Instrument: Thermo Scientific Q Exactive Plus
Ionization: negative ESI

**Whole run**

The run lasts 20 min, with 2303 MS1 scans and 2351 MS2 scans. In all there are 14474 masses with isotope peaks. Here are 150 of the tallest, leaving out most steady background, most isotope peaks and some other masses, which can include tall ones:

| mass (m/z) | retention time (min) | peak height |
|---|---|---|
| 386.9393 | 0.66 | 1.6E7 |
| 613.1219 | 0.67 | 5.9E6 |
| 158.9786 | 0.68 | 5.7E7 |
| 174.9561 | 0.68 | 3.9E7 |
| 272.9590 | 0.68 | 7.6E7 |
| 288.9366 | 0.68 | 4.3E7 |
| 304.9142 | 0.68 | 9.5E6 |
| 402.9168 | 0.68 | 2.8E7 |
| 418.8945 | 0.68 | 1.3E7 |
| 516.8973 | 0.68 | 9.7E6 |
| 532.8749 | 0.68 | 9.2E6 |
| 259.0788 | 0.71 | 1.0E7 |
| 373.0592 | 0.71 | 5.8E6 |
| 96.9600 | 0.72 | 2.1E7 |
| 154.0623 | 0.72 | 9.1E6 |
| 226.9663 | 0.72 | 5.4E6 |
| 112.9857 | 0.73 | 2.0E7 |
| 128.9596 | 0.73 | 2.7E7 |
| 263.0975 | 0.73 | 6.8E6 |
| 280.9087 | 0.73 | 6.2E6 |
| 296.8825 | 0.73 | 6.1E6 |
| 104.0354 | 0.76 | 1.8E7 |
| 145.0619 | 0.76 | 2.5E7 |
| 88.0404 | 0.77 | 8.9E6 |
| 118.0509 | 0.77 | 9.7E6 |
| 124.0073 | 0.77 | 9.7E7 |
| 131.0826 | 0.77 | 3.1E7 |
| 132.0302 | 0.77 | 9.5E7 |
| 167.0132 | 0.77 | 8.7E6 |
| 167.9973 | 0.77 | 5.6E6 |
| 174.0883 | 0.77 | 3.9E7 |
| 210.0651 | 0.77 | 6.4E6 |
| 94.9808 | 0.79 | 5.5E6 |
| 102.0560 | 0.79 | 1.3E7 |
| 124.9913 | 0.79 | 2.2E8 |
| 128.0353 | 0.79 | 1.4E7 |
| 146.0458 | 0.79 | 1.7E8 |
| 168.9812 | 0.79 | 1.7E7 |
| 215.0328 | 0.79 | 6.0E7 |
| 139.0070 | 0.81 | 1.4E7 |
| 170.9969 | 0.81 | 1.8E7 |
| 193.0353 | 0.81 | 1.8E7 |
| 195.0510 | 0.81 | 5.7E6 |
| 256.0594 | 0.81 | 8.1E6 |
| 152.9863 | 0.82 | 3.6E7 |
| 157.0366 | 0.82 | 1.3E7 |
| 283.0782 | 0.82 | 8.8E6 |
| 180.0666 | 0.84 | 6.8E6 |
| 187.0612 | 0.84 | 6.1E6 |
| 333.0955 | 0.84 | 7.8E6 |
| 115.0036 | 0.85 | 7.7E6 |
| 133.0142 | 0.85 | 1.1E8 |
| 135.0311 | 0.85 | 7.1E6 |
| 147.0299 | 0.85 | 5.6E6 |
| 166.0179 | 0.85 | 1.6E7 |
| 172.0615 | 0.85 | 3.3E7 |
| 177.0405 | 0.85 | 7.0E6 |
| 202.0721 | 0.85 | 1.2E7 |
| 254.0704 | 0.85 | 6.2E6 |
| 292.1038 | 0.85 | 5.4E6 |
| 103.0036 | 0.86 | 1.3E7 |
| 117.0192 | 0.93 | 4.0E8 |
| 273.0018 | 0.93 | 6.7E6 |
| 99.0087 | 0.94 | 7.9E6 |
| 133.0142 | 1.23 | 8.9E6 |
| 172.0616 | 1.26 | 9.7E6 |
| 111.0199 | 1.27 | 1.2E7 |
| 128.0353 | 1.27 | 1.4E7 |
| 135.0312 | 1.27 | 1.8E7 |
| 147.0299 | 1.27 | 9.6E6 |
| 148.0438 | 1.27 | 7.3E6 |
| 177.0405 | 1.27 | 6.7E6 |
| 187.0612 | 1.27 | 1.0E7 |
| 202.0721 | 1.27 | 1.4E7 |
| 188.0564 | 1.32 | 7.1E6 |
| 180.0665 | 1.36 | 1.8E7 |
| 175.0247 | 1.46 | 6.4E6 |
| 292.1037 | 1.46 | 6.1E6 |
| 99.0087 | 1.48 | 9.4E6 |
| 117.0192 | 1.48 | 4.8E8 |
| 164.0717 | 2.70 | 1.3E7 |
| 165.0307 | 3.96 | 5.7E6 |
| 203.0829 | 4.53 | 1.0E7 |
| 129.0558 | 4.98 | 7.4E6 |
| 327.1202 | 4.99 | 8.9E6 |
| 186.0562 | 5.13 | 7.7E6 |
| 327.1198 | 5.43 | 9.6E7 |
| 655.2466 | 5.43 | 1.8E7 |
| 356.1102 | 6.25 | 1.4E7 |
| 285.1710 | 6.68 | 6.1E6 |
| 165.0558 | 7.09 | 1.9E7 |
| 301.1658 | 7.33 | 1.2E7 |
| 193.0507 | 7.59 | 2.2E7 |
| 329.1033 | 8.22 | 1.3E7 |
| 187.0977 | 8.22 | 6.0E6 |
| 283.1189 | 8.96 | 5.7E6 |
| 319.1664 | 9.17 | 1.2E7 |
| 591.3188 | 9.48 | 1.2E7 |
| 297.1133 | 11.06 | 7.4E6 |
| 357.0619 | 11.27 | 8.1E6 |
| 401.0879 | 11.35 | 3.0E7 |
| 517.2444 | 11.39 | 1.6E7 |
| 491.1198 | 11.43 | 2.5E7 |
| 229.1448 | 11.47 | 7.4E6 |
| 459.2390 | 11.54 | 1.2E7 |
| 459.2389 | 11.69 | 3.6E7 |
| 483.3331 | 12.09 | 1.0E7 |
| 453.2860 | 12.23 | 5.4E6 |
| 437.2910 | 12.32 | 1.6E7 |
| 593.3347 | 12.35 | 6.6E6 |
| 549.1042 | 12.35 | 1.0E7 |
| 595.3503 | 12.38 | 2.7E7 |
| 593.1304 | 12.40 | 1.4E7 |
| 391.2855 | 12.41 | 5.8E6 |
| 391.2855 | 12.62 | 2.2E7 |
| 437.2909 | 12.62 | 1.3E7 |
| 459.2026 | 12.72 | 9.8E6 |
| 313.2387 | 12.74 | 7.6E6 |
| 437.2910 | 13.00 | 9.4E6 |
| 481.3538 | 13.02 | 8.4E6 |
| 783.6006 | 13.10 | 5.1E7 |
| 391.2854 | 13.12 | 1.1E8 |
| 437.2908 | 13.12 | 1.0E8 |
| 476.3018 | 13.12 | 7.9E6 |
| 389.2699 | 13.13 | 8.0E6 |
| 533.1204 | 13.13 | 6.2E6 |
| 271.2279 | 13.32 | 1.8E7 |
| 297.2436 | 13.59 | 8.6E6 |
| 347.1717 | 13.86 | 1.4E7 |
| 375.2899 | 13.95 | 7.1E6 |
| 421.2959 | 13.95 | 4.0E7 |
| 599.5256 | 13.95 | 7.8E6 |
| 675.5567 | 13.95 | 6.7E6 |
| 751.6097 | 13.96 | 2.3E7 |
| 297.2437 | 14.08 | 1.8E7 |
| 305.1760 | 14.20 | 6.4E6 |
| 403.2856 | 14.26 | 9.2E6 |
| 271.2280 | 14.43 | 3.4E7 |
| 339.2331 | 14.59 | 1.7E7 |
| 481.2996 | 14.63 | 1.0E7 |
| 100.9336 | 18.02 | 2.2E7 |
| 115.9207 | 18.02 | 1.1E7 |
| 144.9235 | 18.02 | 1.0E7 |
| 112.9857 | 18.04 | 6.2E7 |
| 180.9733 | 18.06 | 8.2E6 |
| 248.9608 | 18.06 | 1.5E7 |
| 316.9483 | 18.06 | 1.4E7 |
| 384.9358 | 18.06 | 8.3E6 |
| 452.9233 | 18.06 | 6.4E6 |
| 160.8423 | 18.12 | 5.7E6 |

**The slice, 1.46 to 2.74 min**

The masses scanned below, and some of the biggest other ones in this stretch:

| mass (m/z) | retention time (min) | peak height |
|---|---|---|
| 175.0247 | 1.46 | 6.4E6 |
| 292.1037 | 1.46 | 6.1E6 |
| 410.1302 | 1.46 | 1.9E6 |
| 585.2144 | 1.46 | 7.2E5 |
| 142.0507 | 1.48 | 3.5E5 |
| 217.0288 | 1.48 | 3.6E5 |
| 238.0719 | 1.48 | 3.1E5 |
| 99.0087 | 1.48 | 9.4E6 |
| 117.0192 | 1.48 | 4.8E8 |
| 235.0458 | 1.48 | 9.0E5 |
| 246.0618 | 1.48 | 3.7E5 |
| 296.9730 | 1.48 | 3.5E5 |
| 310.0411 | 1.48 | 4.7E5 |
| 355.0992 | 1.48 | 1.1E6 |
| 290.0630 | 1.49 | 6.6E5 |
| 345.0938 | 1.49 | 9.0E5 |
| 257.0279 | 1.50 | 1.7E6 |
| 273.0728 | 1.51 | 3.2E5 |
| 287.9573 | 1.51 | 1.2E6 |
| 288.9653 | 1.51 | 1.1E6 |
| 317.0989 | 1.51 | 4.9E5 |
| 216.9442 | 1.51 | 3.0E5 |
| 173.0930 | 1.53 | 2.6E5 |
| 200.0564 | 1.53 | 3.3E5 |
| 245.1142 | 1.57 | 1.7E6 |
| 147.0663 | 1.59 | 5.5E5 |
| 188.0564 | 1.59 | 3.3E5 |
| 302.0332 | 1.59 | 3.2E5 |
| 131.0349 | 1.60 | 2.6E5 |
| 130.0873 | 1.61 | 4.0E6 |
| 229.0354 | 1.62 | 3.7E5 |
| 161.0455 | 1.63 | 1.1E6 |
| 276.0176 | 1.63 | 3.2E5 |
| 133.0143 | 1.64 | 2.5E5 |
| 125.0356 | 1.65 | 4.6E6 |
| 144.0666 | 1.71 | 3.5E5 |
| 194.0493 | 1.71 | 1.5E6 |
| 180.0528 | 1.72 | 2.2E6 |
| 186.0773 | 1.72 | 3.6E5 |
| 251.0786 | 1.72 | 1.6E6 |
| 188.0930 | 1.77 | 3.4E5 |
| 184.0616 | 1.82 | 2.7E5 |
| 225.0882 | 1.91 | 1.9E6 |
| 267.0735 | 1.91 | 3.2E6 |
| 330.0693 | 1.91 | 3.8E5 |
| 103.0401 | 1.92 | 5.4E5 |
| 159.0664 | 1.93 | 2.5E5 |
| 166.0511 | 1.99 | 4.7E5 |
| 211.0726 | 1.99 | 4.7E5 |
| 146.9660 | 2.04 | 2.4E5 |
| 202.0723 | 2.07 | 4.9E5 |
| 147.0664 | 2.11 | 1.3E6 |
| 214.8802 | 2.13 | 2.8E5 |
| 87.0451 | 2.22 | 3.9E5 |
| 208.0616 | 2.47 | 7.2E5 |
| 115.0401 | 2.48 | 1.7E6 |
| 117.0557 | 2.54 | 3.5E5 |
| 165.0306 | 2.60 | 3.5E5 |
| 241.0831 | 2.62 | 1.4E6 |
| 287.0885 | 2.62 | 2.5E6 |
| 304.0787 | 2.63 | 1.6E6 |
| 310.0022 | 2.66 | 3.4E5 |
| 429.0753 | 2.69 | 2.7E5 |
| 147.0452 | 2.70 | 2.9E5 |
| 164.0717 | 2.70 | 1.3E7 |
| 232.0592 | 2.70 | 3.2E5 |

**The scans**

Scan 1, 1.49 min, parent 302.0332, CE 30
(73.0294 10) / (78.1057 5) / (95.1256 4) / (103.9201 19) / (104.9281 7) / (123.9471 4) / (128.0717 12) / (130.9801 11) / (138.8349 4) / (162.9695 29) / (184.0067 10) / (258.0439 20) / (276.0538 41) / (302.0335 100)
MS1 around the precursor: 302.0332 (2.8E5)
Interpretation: Precursor loses CO2 to 258.0439. No confident formula. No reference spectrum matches.

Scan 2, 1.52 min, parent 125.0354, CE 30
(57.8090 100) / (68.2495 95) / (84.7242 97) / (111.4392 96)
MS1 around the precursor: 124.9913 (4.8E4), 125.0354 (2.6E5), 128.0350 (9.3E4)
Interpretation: Tentative composition C5H5N2O2-. This scan alone may not settle the call. Much of the strong signal is not assigned to this ion.

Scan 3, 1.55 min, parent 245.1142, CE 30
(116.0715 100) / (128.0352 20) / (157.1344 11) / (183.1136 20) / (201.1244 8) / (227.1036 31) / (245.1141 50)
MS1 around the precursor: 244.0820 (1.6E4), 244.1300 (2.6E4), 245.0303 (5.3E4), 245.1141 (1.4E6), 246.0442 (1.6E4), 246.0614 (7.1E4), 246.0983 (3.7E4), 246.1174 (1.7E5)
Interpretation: Val-Glu, C10H18N2O5, [M-H]-, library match (level 2). SMILES OC(=O)CCC(NC(=O)C(N)C(C)C)C(=O)O. Belongs to Organic acids and derivatives / Carboxylic acids and derivatives.

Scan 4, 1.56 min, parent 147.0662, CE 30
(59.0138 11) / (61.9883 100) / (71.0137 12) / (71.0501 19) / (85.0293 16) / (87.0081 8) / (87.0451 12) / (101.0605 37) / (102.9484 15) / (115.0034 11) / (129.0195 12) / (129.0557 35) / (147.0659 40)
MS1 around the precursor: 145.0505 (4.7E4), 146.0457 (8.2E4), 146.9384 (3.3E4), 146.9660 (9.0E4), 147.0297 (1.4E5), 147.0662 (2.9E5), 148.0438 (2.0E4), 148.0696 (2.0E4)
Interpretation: Precursor loses H2O to 129.0557, CH2O2 to 101.0605, C2H4O2 to 87.0451. The ion is C6H11O4-.

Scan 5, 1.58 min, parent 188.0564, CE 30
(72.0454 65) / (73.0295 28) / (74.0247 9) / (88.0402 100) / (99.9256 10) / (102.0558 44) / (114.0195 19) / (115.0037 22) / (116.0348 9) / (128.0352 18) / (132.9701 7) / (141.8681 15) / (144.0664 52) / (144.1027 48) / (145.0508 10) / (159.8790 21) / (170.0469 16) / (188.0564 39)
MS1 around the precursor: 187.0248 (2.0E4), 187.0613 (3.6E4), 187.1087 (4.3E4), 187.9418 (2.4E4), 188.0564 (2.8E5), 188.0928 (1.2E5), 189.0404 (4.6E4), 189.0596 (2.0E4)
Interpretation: The ion is C7H10NO5-.

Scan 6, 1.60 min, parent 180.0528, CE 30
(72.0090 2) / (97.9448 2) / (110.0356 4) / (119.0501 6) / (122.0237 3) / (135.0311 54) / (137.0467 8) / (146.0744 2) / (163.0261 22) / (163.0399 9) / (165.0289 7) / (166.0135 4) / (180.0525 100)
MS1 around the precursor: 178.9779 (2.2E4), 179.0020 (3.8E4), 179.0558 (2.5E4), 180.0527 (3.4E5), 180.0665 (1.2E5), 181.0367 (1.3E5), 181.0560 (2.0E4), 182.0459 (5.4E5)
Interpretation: C6H6N5O2-; most likely C6H7N5O2 as [M-H]-. No structure assigned.
Structure candidates for C6H7N5O2 [M-H]-, most likely first: 22% 2-imino-7-methyl-3H-purine-6,8-diol, Cn1c(=O)[nH]c2[nH]c(N)nc(=O)c21; 19% 2-amino-9-methyl-1,7-dihydropurine-6,8-dione, Cn1c(=O)[nH]c2c(=O)[nH]c(N)nc21; 8% 2-amino-3-methyl-7,9-dihydropurine-6,8-dione, Cn1c(N)nc(=O)c2[nH]c(=O)[nH]c21; 8% Cn1c(=O)[nH]c2c(N)[nH]c(=O)nc21; 4% 2-amino-4a,5,7,8-tetrahydropteridine-4,6-dione, NC1=NC(=O)C2NC(=O)CNC2=N1; 39% other

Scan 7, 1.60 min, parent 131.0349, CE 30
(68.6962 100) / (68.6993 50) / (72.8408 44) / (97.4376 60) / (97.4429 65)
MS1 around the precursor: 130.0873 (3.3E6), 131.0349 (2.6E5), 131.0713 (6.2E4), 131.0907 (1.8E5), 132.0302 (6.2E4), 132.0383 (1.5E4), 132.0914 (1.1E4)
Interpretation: The ion is C5H7O4-. This scan alone may not settle the call. Much of the strong signal is not assigned to this ion.

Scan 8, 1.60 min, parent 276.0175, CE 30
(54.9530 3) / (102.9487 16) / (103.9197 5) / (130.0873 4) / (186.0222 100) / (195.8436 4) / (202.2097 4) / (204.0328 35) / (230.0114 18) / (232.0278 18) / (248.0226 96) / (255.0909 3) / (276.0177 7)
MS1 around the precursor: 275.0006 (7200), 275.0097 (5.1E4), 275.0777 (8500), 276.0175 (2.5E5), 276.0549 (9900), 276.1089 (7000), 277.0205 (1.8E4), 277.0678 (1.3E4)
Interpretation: Precursor loses CO to 248.0226, CO2 to 232.0278, CH2O2 to 230.0114. Tentative composition C9H10NO7S-.

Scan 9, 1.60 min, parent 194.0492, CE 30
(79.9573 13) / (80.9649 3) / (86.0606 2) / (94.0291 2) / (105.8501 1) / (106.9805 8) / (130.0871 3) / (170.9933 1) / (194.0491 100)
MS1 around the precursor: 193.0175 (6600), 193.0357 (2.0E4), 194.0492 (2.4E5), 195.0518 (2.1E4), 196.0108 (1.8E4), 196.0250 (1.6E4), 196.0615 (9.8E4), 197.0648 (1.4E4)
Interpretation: The ion is C6H12NO4S-.

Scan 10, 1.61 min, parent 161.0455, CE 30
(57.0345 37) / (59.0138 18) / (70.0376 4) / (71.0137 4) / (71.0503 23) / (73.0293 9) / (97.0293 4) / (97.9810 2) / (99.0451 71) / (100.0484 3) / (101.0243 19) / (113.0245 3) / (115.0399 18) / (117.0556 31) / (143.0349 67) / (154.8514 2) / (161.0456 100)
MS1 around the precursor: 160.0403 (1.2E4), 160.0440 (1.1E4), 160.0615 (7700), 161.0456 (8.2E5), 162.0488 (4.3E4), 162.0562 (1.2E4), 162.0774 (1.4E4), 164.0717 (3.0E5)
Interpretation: The ion is C6H9O5-.

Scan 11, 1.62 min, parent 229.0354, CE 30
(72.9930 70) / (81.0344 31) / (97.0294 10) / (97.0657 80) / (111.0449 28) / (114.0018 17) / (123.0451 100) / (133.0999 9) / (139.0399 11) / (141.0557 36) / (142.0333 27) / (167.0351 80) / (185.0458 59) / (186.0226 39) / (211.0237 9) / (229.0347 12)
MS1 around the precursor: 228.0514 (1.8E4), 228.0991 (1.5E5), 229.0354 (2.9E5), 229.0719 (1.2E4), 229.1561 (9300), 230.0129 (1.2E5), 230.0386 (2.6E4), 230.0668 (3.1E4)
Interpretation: C9H9O7-; most likely C9H10O7 as [M-H]-. No structure assigned.

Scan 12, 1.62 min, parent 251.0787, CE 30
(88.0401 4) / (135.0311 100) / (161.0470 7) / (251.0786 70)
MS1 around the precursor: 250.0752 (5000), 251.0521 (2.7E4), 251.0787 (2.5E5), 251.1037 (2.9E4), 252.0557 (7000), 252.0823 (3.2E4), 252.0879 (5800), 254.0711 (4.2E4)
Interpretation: The ion is C10H11N4O4-. Likely class: Purine nucleosides.

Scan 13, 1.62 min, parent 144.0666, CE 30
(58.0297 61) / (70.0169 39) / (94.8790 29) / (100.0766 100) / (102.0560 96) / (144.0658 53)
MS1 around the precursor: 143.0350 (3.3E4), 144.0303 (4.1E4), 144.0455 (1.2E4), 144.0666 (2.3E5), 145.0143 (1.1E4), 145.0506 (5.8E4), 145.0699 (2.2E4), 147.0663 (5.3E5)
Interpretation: Precursor loses C2H2O to 102.0560, CO2 to 100.0766. [M-H]- of C6H11NO3; best candidate, uncertain: 4-acetamidobutanoate, CC(=O)NCCCC(=O)O. Likely class: Carboxylic acids and derivatives.
Structure candidates for C6H11NO3 [M-H]-, most likely first: 51% 4-acetamidobutanoate, CC(=O)NCCCC(=O)O; 5% 2-acetamidobutanoic acid, CCC(NC(C)=O)C(=O)O; 44% other

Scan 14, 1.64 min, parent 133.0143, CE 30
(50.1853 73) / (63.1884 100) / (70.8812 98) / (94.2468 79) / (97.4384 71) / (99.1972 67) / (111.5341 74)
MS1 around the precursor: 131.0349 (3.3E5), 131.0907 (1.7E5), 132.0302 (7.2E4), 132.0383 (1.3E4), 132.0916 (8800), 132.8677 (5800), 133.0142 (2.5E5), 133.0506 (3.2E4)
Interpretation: The ion is C4H5O5-. This scan alone may not settle the call. Much of the strong signal is not assigned to this ion.

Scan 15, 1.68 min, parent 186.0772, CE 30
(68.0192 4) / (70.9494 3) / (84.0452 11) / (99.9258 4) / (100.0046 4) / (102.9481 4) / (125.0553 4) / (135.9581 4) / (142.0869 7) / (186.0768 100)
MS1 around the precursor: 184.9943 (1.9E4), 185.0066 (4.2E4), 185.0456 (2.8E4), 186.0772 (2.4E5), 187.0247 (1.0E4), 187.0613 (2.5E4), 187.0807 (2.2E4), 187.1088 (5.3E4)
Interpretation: Precursor loses CO2 to 142.0869. C8H12NO4-; most likely C8H13NO4 as [M-H]-. No structure assigned.

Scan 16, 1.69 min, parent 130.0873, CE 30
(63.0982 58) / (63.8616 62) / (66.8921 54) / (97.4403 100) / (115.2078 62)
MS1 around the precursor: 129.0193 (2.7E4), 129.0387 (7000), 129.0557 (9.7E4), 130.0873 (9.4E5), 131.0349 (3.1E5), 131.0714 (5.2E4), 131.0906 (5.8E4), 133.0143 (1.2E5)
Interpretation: The ion is C6H12NO2-. This scan alone may not settle the call. Much of the strong signal is not assigned to this ion.

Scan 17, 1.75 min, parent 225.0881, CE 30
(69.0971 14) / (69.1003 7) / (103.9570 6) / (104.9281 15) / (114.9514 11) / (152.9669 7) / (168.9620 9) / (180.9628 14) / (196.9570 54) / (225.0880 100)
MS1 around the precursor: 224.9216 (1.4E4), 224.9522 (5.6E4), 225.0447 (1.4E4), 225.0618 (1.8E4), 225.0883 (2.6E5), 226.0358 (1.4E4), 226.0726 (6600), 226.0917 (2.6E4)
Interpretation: The ion is C10H13N2O4-. This scan alone may not settle the call.

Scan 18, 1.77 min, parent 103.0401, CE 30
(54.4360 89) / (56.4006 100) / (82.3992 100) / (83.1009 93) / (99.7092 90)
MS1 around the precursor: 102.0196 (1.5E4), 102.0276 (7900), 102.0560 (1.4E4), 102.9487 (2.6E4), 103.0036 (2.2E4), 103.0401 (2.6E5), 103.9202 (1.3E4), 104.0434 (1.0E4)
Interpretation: Tentative composition C4H7O3-. This scan alone may not settle the call. Much of the strong signal is not assigned to this ion.

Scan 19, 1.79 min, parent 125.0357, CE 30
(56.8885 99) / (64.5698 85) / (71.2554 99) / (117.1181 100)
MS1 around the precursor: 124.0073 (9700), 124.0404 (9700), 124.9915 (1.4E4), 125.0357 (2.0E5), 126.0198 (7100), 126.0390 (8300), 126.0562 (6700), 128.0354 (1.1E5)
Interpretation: The ion is C5H5N2O2-. This scan alone may not settle the call. Much of the strong signal is not assigned to this ion.

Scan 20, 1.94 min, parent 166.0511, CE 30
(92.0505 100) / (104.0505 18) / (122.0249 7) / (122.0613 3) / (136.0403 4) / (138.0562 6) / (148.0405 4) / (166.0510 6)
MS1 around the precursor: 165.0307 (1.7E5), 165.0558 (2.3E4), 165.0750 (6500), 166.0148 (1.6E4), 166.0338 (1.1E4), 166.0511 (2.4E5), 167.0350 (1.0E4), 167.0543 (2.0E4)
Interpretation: C8H8NO3-; most likely C8H9NO3 as [M-H]-. No structure assigned.

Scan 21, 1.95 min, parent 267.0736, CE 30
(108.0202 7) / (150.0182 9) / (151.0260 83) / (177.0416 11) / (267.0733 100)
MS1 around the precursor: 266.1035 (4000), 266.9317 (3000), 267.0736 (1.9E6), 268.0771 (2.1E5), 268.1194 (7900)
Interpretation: C10H11N4O5-; most likely C10H12N4O5 as [M-H]-. No structure assigned. Likely class: Purine nucleosides.
Structure candidates for C10H12N4O5 [M-H]-, most likely first: 14% O=c1[nH]c(=O)c2ncn(C3CC(O)C(CO)O3)c2[nH]1; 11% xanthosine, O=c1nc(O)c2c(ncn2C2CC(O)C(CO)O2)[nH]1; 4% O=c1[nH]c2ncn(C3CC(O)C(CO)O3)c(=O)c2[nH]1; 71% other

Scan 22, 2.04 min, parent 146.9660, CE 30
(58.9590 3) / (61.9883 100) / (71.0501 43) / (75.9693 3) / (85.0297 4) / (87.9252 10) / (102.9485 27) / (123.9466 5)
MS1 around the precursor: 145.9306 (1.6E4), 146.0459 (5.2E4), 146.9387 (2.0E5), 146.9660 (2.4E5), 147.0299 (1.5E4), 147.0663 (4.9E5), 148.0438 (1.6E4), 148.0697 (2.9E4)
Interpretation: Likely inorganic or metal-containing ion. The spectrum may be mixed.

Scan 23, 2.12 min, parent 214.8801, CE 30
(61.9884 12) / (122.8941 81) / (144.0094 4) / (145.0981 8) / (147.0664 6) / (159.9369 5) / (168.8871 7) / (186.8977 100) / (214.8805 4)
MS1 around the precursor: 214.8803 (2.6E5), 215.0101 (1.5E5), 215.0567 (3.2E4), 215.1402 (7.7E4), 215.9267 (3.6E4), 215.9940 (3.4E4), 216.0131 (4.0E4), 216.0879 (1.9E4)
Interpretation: Likely inorganic or metal-containing ion. The spectrum may be mixed.

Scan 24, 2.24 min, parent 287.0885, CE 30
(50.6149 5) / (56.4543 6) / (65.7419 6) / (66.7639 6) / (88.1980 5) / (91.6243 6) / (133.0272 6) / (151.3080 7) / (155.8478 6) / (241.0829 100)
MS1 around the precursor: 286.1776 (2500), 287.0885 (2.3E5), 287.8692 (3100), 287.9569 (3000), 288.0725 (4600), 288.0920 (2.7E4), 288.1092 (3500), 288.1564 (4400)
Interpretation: Precursor loses CH2O2 to 241.0829. The ion is C11H15N2O7-.

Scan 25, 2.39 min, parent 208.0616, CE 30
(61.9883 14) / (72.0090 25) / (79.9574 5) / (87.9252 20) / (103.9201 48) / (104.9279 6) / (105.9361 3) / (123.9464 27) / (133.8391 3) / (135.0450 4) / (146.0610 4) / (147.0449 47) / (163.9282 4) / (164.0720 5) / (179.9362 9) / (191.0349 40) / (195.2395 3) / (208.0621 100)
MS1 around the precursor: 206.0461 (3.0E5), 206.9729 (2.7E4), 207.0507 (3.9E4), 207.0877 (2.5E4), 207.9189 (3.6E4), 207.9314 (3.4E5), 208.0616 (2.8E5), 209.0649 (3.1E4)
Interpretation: Precursor loses NH3 to 191.0349. The ion is C10H10NO4-. Likely class: Carboxylic acids and derivatives. The spectrum may be mixed.

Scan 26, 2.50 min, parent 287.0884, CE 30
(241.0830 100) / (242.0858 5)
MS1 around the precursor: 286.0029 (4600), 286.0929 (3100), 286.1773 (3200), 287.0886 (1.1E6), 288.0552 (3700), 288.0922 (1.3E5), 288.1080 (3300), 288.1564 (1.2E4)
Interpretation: The ion is C11H15N2O7-. Likely class: Pyrimidine nucleosides.

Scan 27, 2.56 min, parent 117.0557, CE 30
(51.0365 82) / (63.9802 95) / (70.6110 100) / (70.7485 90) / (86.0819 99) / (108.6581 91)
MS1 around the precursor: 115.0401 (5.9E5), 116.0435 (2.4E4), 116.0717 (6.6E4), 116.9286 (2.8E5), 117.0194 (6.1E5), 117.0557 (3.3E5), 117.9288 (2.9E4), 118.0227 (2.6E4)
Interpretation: The ion is C5H9O3-. Much of the strong signal is not assigned to this ion. The spectrum may be mixed.

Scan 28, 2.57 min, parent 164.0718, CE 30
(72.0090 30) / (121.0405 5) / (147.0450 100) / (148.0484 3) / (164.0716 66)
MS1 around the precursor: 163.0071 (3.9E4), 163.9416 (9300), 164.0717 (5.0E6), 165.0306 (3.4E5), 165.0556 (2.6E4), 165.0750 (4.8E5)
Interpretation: [M-H]- of C9H11NO2: Phenylalanine, NC(Cc1ccccc1)C(=O)O, or an isomer much like it.
Structure candidates for C9H11NO2 [M-H]-, most likely first: 48% Phenylalanine, NC(Cc1ccccc1)C(=O)O; 52% other

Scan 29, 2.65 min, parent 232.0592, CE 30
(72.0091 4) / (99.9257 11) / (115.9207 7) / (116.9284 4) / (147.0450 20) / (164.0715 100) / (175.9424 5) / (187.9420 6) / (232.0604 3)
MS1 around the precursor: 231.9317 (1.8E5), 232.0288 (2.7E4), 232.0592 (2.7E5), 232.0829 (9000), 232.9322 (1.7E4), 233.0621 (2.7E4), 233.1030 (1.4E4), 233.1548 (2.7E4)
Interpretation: Comes out with scan 28, and the two masses fit one molecule, C9H11NO2, as [M-H]- there and [M-H+HCOONa]- here. Best structure, with high confidence: Phenylalanine, NC(Cc1ccccc1)C(=O)O (C9H11NO2, [M-H+HCOONa]-). Another ion of the same compound would help confirm this.

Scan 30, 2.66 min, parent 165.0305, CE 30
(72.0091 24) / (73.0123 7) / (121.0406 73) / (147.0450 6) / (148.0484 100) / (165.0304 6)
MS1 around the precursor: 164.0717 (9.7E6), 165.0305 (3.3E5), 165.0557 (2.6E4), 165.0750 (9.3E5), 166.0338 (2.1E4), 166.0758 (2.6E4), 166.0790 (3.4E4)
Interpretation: Precursor loses CO2 to 121.0406. C7H5N2O3-; most likely C7H6N2O3 as [M-H]-. No structure assigned. The spectrum may be mixed.

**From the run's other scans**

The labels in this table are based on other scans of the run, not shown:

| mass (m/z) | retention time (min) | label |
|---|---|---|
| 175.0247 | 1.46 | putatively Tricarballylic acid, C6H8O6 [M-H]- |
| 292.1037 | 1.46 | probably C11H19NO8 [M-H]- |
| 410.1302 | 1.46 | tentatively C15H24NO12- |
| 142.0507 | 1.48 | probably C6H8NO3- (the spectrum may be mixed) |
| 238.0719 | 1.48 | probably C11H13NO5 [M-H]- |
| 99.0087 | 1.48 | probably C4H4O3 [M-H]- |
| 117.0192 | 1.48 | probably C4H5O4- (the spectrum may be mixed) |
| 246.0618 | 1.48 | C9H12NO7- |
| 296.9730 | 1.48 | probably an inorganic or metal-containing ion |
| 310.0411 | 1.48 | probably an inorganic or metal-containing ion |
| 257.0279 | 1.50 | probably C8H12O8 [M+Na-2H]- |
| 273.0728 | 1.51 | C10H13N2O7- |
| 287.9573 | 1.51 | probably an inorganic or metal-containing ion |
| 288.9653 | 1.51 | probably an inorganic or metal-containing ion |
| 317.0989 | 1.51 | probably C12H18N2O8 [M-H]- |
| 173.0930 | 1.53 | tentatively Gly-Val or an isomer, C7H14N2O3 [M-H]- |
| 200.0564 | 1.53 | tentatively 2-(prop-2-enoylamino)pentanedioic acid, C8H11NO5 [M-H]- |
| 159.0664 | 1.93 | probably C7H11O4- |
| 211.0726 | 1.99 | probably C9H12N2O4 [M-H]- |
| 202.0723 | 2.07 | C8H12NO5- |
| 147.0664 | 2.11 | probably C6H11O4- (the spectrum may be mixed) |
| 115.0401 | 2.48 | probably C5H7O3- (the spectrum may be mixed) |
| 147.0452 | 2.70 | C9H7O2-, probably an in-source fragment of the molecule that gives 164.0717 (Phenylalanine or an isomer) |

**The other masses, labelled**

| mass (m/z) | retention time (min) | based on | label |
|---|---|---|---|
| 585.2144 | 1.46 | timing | probably [2M-H]- of the molecule that gives 292.1037 (C11H19NO8) |
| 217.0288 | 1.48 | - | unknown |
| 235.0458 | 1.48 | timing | probably [M-H]- of the molecule that gives 257.0279 (C8H12O8) |
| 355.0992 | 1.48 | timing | probably [M+NO3]- of the molecule that gives 292.1037 (C11H19NO8) |
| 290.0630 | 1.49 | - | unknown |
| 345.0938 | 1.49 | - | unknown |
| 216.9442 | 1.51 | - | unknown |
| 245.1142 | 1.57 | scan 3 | putatively Val-Glu, C10H18N2O5 [M-H]- |
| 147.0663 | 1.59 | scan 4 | C6H11O4- |
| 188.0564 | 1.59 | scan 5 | C7H10NO5- |
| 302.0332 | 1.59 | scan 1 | unknown |
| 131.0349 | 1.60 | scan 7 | probably C5H7O4- (the spectrum may be mixed) |
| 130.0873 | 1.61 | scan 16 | probably C6H12NO2- (the spectrum may be mixed) |
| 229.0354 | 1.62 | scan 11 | probably C9H10O7 [M-H]- |
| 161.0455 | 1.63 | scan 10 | C6H9O5- |
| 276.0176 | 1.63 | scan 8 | tentatively C9H10NO7S- |
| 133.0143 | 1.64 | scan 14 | probably C4H5O5- (the spectrum may be mixed) |
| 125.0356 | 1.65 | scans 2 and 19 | tentatively C5H5N2O2- (the spectrum may be mixed) |
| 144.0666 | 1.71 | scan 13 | tentatively 4-acetamidobutanoate, C6H11NO3 [M-H]- |
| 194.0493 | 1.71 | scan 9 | C6H12NO4S- |
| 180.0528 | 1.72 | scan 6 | probably C6H7N5O2 [M-H]- |
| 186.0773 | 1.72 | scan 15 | probably C8H13NO4 [M-H]- |
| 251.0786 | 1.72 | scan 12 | C10H11N4O4- |
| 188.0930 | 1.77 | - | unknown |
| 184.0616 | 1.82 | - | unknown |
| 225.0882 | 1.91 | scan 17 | probably C10H13N2O4- |
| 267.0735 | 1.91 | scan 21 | probably C10H12N4O5 [M-H]- |
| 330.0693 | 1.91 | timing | probably [M+NO3]- of the molecule that gives 267.0735 (C10H12N4O5) |
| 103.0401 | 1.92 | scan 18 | tentatively C4H7O3- (the spectrum may be mixed) |
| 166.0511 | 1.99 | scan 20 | probably C8H9NO3 [M-H]- |
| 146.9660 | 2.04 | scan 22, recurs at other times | probably an inorganic or metal-containing ion (perhaps background, or a peak's tail) |
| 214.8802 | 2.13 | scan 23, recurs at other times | probably an inorganic or metal-containing ion (perhaps background, or a peak's tail) |
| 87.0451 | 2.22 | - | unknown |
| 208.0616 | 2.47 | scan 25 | C10H10NO4- (the spectrum may be mixed) |
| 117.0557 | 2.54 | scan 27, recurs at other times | probably C5H9O3- (the spectrum may be mixed) (perhaps background, or a peak's tail) |
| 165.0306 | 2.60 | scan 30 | probably C7H6N2O3 [M-H]- (the spectrum may be mixed) |
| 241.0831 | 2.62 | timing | probably [M-H]- of the molecule that gives 287.0885 (C10H14N2O5) |
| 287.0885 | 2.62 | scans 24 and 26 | C11H15N2O7-, which with 241.0831 and 304.0787 fits [M+HCOO]- of C10H14N2O5 |
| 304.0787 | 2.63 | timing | probably [M+NO3]- of the molecule that gives 287.0885 (C10H14N2O5) |
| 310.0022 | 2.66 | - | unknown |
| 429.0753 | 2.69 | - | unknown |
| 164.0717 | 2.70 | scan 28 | Phenylalanine or an isomer, C9H11NO2 [M-H]- |
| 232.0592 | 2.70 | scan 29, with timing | probably [M-H+HCOONa]- of the molecule that gives 164.0717 (Phenylalanine or an isomer) |

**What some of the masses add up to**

- At 1.46 min, 3 masses probably come from one molecule, C11H19NO8: 292.1037 [M-H]-, 355.0992 [M+NO3]- and 585.2144 [2M-H]-.
- At 1.50 min, 2 masses probably come from one molecule, C8H12O8: 257.0279 [M+Na-2H]- and 235.0458 [M-H]-.
- At 1.91 min, 2 masses probably come from one molecule, C10H12N4O5: 267.0735 [M-H]- and 330.0693 [M+NO3]-.
- At 2.62 min, 3 masses probably come from one molecule, C10H14N2O5: 287.0885 [M+HCOO]-, 241.0831 [M-H]- and 304.0787 [M+NO3]-.
- At 2.70 min, 3 masses probably come from one molecule, Phenylalanine or an isomer (C9H11NO2): 164.0717 [M-H]-, 232.0592 [M-H+HCOONa]- and 147.0452 fragment.